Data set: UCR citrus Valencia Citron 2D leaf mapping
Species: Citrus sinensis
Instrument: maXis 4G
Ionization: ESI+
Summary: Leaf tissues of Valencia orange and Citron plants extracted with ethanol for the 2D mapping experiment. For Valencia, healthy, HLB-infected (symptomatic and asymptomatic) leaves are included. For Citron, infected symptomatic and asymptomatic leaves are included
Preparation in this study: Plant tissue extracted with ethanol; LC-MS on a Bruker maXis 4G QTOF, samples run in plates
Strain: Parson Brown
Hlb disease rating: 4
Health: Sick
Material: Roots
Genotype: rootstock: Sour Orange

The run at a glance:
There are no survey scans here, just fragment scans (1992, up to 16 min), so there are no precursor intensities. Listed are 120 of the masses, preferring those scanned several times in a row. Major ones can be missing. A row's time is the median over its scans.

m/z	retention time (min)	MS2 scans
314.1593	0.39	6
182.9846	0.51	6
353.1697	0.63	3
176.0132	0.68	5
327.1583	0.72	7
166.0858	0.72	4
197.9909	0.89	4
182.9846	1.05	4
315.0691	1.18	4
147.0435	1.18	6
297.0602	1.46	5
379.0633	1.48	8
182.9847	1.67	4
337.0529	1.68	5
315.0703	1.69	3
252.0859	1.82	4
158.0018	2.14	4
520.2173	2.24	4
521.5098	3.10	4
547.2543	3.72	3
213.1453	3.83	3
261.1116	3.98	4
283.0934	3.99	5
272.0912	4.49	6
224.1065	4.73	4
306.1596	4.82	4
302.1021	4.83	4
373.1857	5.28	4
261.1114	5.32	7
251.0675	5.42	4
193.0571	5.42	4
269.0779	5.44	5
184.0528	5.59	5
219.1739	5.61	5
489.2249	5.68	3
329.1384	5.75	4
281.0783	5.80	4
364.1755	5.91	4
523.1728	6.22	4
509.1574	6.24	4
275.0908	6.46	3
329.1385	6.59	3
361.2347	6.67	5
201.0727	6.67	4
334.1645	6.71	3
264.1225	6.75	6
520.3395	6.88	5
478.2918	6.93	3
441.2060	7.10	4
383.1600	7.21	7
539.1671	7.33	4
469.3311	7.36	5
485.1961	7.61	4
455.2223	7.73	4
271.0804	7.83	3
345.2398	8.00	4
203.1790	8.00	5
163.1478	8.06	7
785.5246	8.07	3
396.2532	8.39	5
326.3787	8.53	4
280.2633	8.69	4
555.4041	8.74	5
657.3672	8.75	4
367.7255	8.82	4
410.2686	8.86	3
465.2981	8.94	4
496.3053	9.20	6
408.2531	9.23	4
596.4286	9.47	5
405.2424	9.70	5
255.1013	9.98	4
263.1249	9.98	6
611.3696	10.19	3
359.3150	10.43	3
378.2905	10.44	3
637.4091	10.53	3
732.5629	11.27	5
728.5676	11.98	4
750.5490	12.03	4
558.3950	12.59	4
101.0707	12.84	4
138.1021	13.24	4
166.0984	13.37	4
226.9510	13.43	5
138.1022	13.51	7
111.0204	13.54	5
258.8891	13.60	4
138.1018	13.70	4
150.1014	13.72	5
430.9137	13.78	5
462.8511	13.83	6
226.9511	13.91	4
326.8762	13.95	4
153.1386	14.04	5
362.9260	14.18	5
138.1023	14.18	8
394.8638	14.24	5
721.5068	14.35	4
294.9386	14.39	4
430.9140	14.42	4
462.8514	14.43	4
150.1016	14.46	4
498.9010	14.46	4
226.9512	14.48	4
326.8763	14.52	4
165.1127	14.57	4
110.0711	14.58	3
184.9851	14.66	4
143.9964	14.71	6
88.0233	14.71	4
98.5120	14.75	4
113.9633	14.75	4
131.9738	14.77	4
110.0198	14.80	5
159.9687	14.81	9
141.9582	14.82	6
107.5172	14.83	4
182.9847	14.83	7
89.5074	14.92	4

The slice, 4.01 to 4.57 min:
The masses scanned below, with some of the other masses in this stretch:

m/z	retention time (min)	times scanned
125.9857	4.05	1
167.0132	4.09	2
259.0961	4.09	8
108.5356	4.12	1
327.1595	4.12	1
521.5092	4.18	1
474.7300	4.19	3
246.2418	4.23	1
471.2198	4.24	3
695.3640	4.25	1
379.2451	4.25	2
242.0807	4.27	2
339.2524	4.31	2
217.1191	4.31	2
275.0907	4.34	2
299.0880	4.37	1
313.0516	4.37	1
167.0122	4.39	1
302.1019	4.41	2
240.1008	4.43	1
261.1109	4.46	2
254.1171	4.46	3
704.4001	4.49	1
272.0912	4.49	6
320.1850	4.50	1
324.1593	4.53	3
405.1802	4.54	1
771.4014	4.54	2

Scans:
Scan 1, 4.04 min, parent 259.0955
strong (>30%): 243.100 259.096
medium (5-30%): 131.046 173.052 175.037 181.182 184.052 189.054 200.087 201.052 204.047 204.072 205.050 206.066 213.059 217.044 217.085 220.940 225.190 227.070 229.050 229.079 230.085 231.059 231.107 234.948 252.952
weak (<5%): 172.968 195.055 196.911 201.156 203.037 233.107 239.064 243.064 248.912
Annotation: Tentative composition C15H15O4+.

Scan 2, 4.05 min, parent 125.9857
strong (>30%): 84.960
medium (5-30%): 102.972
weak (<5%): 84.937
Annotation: Likely calcium adduct ion: CaC3H4NO2+. A better scan would help confirm this.

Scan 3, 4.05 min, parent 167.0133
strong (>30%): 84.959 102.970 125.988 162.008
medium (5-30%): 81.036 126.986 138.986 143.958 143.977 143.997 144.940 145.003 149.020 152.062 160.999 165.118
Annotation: Likely manganese adduct ion: MnC6H10NO+.

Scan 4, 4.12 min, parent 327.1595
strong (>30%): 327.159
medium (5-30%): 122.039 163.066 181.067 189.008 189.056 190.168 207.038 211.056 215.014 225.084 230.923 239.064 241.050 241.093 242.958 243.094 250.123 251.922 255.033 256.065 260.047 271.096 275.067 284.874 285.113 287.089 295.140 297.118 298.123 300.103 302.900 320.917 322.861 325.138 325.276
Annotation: Tentative composition C20H23O4+. A better scan would help confirm this.

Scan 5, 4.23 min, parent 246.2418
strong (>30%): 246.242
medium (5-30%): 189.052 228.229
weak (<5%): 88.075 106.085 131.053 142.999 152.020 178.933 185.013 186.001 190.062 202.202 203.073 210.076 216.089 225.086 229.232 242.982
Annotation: Tentative composition C14H32NO2+. A better scan would help confirm this.

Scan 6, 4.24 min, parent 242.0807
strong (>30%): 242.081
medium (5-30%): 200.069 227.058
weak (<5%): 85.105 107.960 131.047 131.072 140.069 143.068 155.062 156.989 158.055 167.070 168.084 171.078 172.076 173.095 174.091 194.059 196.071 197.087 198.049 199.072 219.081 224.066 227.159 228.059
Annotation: Ion formula C14H12NO3+; adduct and structure open. A better scan would help confirm this.
Fragment ions: 172.076: C11H10NO+; 200.069: C12H10NO2+; 242.081: C14H12NO3+ precursor

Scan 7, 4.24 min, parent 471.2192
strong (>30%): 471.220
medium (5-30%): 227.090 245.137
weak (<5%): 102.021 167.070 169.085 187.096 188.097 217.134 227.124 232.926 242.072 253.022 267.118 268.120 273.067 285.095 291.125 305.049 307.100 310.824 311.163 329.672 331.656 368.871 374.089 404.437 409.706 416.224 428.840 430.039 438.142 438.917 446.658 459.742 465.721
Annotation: Likely formula C21H36O10 ([M+Na]+, ion C21H36NaO10+). A better scan would help confirm this.
Fragment ions: 167.070: C9H11O3+; 169.085: C9H13O3+; 187.096: C9H15O4+; 227.124: C10H20NaO4+; 267.118: C12H20NaO5+; 471.220: C21H36NaO10+ precursor

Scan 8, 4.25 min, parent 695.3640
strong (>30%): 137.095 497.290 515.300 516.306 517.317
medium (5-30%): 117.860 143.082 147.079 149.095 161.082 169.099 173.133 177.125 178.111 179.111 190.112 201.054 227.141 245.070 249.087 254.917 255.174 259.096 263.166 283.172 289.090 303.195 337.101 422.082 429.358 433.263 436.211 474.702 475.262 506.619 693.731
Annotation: Tentative composition C36H55O13+.
Possible structures for C36H54O13 [M+H]+ (probability): cucurbitacin K 2-O-glucopyranoside, CC1(C)C(=O)C(OC2OC(CO)C(O)C(O)C2O)=CC2C1=CCC1C2(C)C(=O)CC2(C)C(C(C)(O)C(=O)CC(O)C(C)(C)O)C(O)CC12C (0.18); something else (0.82)
Fragment ions: 137.095: C9H13O+; 147.079: C10H11O+; 149.095: C10H13O+; 169.099: C13H13+; 173.133: C13H17+; 177.125: C12H17O+; 201.054: C12H9O3+; 227.141: C16H19O+; 255.174: C18H23O+; 259.096: C15H15O4+; 283.172: C12H27O7+; 289.090: C12H17O8+; 303.195: C19H27O3+; 429.358: C25H49O5+; 515.300: C30H43O7+

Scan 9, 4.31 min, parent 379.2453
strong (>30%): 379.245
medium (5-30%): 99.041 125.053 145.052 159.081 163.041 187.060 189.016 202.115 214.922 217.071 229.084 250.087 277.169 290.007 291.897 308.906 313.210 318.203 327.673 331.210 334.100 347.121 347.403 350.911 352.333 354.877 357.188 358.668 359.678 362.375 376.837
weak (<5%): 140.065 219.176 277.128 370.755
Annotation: Tentative composition C20H36NaO5+. A better scan would help confirm this.

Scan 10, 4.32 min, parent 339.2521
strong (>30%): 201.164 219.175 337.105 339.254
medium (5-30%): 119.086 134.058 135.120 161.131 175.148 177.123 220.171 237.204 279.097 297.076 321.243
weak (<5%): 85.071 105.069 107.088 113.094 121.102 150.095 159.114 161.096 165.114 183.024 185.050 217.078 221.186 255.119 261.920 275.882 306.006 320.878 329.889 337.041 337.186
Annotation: Tentative composition C20H35O4+.

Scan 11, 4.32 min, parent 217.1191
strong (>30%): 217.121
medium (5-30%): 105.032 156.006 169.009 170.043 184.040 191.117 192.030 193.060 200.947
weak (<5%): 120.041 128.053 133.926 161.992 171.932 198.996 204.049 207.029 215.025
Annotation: Ion formula C12H18NaO2+; adduct and structure open. Another ion of the same compound would help confirm this.

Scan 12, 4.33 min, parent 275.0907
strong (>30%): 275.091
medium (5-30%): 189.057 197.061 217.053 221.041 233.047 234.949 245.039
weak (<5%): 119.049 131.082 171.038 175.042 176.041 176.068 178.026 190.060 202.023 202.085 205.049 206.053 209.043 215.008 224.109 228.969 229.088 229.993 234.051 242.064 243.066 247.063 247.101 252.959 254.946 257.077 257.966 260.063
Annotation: Ion formula C15H15O5+; adduct and structure open.

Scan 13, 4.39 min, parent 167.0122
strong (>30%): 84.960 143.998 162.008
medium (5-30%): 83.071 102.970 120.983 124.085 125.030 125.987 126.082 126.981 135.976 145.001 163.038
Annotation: Likely calcium adduct ion: CaC5H7N2O2+.

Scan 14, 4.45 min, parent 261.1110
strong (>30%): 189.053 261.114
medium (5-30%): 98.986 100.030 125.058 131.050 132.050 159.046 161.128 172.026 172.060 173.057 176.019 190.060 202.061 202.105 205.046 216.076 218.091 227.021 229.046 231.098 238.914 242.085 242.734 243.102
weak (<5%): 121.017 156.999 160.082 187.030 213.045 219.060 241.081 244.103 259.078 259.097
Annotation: Likely formula C15H16O4 ([M+H]+, ion C15H17O4+). Likely class: Coumarins and derivatives.
Possible structures (probability): Isomeranzin, COc1ccc2ccc(=O)oc2c1CC(=O)C(C)C as [M+H]+ (0.18); Meranzin, COc1ccc2ccc(=O)oc2c1CC(O)C(C)(C)O as [M+H-H2O]+ (0.10); Auraptenol, C=C(C)C(O)Cc1c(OC)ccc2ccc(=O)oc12 as [M+H]+ (0.07); something else (0.65)
Fragment ions: 125.058: C7H9O2+; 131.050: C9H7O+; 189.053: C11H9O3+; 243.102: C15H15O3+; 261.114: C15H17O4+ precursor

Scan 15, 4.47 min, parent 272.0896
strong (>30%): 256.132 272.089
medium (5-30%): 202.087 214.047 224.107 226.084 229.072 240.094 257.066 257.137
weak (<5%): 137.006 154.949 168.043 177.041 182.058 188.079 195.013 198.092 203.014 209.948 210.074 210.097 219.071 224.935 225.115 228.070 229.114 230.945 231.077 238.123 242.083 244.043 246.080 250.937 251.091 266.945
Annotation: Ion formula C15H14NO4+; adduct and structure open. A better scan would help confirm this.

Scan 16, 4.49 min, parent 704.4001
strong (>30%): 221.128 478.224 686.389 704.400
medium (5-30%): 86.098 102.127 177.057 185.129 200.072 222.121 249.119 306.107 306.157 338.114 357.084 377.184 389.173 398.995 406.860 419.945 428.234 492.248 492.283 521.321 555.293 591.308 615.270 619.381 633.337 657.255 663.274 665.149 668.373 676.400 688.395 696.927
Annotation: Likely formula C34H53N7O9 ([M+H]+, ion C34H54N7O9+). A better scan would help confirm this.
Fragment ions: 102.127: C6H16N+; 185.129: C9H17N2O2+; 221.128: C12H17N2O2+; 249.119: C8H17N4O5+; 389.173: C14H25N6O7+; 591.308: C28H43N6O8+; 619.381: C31H51N6O7+; 633.337: C34H45N6O6+; 668.373: C34H50N7O7+; 676.400: C33H54N7O8+; 686.389: C34H52N7O8+; 704.400: C34H54N7O9+ precursor

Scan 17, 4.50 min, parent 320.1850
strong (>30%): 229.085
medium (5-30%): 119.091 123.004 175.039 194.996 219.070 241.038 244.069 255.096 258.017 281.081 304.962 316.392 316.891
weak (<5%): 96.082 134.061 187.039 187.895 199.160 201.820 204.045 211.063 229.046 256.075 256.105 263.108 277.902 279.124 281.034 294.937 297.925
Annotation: Tentative composition C18H26NO4+. A better scan would help confirm this. Much of the strong signal is not assigned to this ion.

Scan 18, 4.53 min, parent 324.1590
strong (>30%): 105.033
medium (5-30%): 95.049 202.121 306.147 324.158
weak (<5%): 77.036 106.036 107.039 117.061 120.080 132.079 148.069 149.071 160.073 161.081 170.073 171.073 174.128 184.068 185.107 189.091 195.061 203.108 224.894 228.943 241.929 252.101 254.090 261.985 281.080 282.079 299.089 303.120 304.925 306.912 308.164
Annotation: Tentative composition C20H22NO3+.
Fragment ions: 95.049: C6H7O+; 105.033: C7H5O+; 202.121: C13H16NO+; 306.147: C20H20NO2+; 324.158: C20H22NO3+ precursor

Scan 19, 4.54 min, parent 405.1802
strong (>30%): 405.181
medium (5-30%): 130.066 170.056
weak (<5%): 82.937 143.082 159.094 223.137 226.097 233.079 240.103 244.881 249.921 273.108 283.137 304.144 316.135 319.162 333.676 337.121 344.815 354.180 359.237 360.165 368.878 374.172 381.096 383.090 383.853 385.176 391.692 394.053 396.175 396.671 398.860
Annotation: Tentative composition C24H25N2O4+. A better scan would help confirm this.

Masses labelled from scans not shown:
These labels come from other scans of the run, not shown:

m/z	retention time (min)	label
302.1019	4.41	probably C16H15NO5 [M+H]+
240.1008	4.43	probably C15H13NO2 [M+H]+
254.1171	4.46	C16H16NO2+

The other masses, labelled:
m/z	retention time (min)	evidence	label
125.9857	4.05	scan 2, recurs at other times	probably a calcium adduct ion (perhaps background, or a peak's tail)
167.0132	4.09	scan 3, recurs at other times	probably a manganese adduct ion (perhaps background, or a peak's tail)
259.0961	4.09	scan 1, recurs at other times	tentatively C15H15O4+ (perhaps background, or a peak's tail)
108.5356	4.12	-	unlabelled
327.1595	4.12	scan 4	tentatively C20H23O4+
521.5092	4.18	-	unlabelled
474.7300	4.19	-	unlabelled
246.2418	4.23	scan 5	tentatively C14H32NO2+
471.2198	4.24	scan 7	probably C21H36O10 [M+Na]+
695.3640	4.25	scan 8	tentatively C36H55O13+
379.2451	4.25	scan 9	tentatively C20H36NaO5+
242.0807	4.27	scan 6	probably C14H12NO3+
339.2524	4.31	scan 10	tentatively C20H35O4+
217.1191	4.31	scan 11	probably C12H18NaO2+
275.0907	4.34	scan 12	probably C15H15O5+
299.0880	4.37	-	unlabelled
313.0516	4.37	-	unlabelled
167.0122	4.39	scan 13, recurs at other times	probably a calcium adduct ion (perhaps background, or a peak's tail)
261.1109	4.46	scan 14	probably C15H16O4 [M+H]+
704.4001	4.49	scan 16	probably C34H53N7O9 [M+H]+
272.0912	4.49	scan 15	probably C15H14NO4+
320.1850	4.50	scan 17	tentatively C18H26NO4+ (the spectrum may be mixed)
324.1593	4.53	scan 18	tentatively C20H22NO3+
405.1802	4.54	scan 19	tentatively C24H25N2O4+
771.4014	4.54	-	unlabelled